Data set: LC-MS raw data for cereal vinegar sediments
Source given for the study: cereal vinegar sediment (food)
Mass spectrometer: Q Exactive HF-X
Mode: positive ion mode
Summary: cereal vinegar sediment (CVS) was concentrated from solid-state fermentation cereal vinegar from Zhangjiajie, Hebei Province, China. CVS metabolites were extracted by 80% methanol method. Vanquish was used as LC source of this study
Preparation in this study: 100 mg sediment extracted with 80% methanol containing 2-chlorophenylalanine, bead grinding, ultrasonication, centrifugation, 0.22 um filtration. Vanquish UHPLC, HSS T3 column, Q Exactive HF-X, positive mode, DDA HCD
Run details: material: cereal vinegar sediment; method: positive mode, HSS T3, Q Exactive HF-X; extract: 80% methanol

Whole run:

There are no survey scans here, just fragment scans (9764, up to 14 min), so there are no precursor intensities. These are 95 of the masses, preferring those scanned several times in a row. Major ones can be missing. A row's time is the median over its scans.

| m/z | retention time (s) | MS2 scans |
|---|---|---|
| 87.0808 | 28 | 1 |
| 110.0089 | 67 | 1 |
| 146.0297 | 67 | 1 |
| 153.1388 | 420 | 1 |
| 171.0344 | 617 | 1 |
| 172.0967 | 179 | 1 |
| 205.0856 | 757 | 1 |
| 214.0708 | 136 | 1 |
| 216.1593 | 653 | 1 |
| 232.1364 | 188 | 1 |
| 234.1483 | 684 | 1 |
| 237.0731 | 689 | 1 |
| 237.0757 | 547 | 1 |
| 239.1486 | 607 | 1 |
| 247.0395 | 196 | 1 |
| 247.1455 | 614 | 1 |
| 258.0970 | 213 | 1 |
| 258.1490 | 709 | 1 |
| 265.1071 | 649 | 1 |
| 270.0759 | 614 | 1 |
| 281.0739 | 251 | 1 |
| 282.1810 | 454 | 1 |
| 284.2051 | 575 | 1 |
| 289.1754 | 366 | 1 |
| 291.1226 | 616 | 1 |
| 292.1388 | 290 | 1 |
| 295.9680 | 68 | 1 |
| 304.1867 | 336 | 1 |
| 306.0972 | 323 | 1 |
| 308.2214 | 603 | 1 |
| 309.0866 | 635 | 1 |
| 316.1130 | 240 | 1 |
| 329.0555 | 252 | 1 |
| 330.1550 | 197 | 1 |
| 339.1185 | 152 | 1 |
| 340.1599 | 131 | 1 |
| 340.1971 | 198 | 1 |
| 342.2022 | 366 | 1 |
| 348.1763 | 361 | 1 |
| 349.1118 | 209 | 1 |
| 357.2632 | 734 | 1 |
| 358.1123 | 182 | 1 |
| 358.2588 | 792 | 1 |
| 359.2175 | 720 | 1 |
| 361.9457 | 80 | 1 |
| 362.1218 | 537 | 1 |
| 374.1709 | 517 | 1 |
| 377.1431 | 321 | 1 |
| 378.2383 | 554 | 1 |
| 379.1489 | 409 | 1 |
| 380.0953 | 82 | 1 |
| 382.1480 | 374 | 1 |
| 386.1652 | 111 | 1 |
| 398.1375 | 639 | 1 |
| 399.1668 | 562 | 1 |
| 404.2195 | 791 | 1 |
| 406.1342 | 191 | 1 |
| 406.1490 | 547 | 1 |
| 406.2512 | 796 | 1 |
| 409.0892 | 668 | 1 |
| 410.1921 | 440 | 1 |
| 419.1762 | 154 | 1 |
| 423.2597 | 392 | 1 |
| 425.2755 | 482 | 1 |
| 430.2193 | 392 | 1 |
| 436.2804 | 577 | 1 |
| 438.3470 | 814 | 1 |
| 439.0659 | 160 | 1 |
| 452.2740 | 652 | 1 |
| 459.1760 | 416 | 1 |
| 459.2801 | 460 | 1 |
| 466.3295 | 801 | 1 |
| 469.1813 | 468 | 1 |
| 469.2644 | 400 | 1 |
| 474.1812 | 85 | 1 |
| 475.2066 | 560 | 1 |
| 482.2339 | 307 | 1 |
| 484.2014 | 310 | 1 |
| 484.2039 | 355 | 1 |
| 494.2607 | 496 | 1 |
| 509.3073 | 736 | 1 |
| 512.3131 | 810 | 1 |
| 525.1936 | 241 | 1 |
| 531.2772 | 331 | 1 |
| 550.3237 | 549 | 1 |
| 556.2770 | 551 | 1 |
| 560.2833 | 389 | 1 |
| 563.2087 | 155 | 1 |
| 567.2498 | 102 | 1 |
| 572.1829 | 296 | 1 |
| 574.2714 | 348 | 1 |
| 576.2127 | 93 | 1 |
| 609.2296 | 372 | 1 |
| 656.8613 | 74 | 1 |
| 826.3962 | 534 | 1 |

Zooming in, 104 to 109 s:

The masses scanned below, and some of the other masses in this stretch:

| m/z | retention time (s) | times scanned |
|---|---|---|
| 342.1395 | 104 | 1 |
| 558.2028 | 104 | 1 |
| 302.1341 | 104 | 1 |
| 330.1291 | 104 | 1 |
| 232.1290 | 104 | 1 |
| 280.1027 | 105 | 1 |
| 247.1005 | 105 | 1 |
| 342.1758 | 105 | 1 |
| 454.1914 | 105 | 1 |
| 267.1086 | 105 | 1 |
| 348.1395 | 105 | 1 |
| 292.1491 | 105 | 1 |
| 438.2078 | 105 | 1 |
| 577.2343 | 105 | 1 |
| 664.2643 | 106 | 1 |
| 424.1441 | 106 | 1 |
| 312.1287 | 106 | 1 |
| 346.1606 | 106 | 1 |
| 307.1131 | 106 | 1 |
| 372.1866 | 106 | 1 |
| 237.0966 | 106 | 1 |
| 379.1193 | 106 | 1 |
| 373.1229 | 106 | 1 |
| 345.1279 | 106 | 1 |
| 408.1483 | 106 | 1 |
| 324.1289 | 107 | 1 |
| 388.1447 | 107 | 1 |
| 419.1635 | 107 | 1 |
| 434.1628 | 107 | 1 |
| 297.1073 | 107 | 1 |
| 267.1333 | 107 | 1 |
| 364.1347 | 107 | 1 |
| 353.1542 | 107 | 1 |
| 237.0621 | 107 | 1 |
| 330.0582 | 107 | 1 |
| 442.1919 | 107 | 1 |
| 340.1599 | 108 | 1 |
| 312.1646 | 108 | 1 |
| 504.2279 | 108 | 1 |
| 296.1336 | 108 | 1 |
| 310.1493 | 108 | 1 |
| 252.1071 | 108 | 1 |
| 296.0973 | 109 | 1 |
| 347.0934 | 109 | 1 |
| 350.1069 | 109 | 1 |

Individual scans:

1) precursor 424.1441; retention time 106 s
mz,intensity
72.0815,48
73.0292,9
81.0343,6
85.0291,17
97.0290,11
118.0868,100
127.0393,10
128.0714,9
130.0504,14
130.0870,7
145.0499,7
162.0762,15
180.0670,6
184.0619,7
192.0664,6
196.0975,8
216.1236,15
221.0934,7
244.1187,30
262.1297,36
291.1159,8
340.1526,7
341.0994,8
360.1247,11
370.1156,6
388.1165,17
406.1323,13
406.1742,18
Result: Level 4: C16H26NO12+.

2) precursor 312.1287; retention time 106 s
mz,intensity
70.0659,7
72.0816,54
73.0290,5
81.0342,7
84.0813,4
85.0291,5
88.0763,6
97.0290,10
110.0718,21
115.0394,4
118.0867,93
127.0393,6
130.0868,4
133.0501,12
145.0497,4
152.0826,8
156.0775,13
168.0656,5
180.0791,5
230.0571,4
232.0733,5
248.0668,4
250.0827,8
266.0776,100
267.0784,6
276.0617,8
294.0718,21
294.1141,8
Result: Low-mass fragments fit 156.0775 C6H10N3O2+, 133.0501 C5H9O4+, 118.0867 C5H12NO2+, 110.0718 C5H8N3+, 72.0816 C4H10N+. No formula scored well. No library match.

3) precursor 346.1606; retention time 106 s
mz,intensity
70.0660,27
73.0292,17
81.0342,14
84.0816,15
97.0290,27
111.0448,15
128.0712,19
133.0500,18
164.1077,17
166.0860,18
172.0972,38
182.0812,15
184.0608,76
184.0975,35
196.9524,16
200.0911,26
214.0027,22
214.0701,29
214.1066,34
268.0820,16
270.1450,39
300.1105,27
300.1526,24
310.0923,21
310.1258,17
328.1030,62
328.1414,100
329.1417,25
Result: Low-mass fragments fit 164.1077 C10H14NO+, 133.0500 C5H9O4+, 128.0712 C6H10NO2+, 97.0290 C5H5O2+, 70.0660 C4H8N+. No formula scored well. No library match.

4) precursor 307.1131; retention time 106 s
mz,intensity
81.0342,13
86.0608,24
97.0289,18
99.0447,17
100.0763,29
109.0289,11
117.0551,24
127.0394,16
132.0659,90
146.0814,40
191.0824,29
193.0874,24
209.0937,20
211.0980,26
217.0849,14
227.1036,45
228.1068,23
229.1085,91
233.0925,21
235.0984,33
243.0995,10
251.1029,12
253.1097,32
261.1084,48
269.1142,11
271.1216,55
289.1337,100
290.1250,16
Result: Precursor loses CH2O2 to 261.1084, CH2O2 + H2O to 243.0995. Ion C11H19N2O8+, likely [M+H]+ of C11H18N2O8; structure open.

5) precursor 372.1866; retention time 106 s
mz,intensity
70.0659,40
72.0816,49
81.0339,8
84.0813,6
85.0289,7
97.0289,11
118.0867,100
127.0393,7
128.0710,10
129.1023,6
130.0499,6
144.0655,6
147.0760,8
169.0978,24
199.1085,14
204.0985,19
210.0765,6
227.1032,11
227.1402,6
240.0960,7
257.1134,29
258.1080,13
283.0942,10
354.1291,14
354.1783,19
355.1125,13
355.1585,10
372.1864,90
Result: Precursor loses H2O to 354.1783. Candidate ion formulas, none certain: C15H26N5O6+ 0.63. If right, neutral C15H25N5O6, [M+H]+. Under C15H26N5O6+: fragments: 354.1783 C15H24N5O5+, 204.0985 C7H14N3O4+, 169.0978 C8H13N2O2+, 118.0867 C5H12NO2+, 72.0816 C4H10N+, 70.0659 C4H8N+. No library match.

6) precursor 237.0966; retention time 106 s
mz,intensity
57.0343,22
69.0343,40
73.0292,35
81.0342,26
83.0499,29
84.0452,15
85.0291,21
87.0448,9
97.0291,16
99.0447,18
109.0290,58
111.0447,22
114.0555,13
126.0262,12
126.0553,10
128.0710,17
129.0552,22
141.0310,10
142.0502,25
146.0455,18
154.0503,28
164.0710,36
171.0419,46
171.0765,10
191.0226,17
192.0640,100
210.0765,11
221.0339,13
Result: Precursor loses C6H12O6 to 57.0343. Low-mass fragments fit 154.0503 C7H8NO3+, 109.0290 C6H5O2+, 83.0499 C5H7O+, 73.0292 C3H5O2+, 69.0343 C4H5O+. No formula scored well. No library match.

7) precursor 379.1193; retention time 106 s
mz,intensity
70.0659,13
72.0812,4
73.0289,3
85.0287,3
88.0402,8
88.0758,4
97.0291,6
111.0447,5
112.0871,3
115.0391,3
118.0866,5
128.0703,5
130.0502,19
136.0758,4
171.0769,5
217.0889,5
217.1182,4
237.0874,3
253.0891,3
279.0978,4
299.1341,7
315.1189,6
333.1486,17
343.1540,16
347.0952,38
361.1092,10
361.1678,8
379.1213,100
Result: Precursor loses CH4O to 347.0952. Low-mass fragments fit 130.0502 C5H8NO3+, 118.0866 C5H12NO2+, 97.0291 C5H5O2+, 88.0402 C3H6NO2+, 70.0659 C4H8N+. No formula scored well. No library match.

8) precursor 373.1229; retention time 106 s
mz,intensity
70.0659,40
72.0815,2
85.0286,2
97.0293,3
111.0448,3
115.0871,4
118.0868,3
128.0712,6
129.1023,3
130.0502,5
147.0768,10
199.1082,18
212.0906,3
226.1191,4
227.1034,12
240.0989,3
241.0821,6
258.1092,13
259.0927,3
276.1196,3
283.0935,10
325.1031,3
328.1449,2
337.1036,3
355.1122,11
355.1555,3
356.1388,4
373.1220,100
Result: Precursor loses C5H8O4 to 241.0821. Low-mass fragments fit 147.0768 C5H11N2O3+, 130.0502 C5H8NO3+, 128.0712 C6H10NO2+, 115.0871 C5H11N2O+, 70.0659 C4H8N+. Candidate ion formulas, none certain: C9H22N6O8P+ 0.40. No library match.

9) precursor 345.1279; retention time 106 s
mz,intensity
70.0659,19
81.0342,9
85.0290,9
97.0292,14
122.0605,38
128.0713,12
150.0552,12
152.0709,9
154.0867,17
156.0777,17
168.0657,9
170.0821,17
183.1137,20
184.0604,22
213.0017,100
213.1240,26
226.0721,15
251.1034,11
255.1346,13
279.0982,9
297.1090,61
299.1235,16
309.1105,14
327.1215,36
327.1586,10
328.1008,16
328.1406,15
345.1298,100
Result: Precursor loses CH2O2 to 299.1235. The ion is C14H21N2O8+.

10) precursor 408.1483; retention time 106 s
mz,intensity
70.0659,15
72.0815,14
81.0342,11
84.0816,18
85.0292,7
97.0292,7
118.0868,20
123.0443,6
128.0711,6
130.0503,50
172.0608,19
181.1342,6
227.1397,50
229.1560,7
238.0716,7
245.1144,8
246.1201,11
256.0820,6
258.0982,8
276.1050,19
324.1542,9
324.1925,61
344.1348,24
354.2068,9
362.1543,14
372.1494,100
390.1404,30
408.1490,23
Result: Precursor loses H2O to 390.1404, CH2O2 + H2O to 344.1348. Low-mass fragments fit 130.0503 C5H8NO3+, 118.0868 C5H12NO2+, 84.0816 C5H10N+, 72.0815 C4H10N+, 70.0659 C4H8N+. No formula scored well. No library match.

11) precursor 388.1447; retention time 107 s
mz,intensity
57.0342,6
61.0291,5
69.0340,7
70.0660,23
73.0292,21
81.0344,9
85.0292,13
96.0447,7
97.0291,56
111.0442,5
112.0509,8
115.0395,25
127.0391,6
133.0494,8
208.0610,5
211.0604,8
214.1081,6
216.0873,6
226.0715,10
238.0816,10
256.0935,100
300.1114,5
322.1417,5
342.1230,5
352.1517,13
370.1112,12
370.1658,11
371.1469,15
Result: Low-mass fragments fit 115.0395 C5H7O3+, 97.0291 C5H5O2+, 85.0292 C4H5O2+, 73.0292 C3H5O2+, 70.0660 C4H8N+. No formula scored well. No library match.

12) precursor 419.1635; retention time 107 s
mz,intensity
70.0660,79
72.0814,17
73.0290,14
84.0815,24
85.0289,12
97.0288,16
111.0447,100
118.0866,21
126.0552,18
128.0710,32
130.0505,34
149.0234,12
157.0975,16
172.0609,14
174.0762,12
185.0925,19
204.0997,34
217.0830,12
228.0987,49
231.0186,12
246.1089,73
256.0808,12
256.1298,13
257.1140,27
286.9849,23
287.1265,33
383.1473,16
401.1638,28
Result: Low-mass fragments fit 130.0505 C5H8NO3+, 128.0710 C6H10NO2+, 111.0447 C6H7O2+, 84.0815 C5H10N+, 70.0660 C4H8N+. No formula scored well. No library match.

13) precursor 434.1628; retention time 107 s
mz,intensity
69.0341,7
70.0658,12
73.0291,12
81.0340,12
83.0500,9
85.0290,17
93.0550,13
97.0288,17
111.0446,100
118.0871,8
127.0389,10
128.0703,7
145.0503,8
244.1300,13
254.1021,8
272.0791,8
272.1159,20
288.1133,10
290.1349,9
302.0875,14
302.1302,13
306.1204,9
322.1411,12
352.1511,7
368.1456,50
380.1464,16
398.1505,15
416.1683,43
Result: Low-mass fragments fit 111.0446 C6H7O2+, 97.0288 C5H5O2+, 93.0550 C3H9O3+, 85.0290 C4H5O2+, 70.0658 C4H8N+. No formula scored well. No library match.

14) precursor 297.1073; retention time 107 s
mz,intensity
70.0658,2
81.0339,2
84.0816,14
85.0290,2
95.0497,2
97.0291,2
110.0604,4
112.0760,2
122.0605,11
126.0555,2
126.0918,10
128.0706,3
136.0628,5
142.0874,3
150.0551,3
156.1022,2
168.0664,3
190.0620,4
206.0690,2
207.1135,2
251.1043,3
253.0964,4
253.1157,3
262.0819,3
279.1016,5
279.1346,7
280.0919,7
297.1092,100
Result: Precursor loses CH2O2 to 251.1043, C5H7NO3 to 168.0664. Assigned ions: 122.0605 C7H8NO+, 84.0816 C5H10N+. Ion C13H17N2O6+, likely [M+H]+ of C13H16N2O6; structure open.

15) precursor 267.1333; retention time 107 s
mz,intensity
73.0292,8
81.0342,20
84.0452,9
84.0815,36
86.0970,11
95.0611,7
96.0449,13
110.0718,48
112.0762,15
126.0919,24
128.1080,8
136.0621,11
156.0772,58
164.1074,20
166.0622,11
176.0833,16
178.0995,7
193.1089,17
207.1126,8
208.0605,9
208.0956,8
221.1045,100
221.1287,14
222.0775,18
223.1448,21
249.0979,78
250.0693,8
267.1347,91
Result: Precursor loses CO2 to 223.1448, C2H7N to 222.0775, CH2O2 to 221.1287. Low-mass fragments fit 164.1074 C10H14NO+, 126.0919 C7H12NO+, 110.0718 C5H8N3+, 84.0815 C5H10N+, 81.0342 C5H5O+. No formula scored well. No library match.

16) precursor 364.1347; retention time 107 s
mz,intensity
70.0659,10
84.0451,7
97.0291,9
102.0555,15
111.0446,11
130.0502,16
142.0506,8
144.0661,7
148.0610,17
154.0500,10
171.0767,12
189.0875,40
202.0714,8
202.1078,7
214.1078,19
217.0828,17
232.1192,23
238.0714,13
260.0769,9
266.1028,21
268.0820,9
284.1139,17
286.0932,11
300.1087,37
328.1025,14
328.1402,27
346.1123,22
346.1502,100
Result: Fragment formulas: 232.1192 C10H18NO5+, 217.0828 C8H13N2O5+, 214.1078 C10H16NO4+, 189.0875 C7H13N2O4+. The ion is C13H22N3O9+.

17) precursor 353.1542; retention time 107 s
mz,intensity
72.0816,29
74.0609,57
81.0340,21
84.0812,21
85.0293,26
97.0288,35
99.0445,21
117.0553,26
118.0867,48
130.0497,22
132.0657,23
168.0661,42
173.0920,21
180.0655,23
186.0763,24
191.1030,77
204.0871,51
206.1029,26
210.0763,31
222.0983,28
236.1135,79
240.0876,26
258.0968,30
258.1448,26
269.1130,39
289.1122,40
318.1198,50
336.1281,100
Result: Precursor loses H2O + NH3 to 318.1198, C6H10O5 to 191.1030, C6H12O6 to 173.0920. Low-mass fragments fit 168.0661 C8H10NO3+, 118.0867 C5H12NO2+, 97.0288 C5H5O2+, 74.0609 C3H8NO+, 72.0816 C4H10N+. No formula scored well. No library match.

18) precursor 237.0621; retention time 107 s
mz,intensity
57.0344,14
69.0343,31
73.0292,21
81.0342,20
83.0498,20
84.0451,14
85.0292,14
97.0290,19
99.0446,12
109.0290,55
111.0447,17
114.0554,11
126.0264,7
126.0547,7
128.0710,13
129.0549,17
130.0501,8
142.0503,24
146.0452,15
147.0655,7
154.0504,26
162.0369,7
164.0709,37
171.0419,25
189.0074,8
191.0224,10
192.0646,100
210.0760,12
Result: Low-mass fragments fit 154.0504 C7H8NO3+, 142.0503 C6H8NO3+, 109.0290 C6H5O2+, 73.0292 C3H5O2+, 69.0343 C4H5O+. No formula scored well. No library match.

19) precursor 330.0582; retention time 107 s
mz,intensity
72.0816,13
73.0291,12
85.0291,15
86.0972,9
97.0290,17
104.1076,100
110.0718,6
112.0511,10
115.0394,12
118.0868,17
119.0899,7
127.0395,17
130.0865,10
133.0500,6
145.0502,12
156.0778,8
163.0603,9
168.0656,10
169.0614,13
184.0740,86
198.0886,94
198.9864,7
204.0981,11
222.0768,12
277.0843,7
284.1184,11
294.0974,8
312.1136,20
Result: Low-mass fragments fit 127.0395 C6H7O3+, 118.0868 C5H12NO2+, 104.1076 C5H14NO+, 97.0290 C5H5O2+, 85.0291 C4H5O2+. No formula scored well. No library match.

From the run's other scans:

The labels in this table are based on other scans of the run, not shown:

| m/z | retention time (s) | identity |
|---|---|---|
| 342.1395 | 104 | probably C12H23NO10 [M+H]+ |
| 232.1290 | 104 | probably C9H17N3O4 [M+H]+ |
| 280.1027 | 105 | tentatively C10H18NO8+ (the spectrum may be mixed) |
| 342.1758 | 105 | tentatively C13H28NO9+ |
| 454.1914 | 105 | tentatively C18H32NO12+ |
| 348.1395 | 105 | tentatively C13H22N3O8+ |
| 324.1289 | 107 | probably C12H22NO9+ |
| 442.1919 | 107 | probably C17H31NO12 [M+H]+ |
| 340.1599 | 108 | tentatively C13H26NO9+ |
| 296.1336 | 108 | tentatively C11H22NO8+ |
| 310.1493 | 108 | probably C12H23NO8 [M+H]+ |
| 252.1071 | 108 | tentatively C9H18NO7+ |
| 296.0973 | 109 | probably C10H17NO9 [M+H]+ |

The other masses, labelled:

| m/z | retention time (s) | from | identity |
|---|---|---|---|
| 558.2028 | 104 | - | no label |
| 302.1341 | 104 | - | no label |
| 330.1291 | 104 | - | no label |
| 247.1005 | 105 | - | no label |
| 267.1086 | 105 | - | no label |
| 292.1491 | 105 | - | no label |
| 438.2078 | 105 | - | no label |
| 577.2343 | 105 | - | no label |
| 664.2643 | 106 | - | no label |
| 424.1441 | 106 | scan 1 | C16H26NO12+ |
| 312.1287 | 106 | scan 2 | no label |
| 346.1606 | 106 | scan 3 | no label |
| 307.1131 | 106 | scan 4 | probably C11H18N2O8 [M+H]+ |
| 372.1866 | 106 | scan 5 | no label |
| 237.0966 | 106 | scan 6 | no label |
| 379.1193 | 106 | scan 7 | no label |
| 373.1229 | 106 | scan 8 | no label |
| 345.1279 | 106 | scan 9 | C14H21N2O8+ |
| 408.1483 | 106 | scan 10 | no label |
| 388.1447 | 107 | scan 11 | no label |
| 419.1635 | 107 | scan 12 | no label |
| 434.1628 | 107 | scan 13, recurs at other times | no label (perhaps background, or a peak's tail) |
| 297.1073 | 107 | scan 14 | probably C13H16N2O6 [M+H]+ |
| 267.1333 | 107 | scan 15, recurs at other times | no label (perhaps background, or a peak's tail) |
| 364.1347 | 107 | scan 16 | probably C13H22N3O9+ |
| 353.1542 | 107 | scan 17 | no label |
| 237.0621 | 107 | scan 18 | no label |
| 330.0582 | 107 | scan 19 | no label |
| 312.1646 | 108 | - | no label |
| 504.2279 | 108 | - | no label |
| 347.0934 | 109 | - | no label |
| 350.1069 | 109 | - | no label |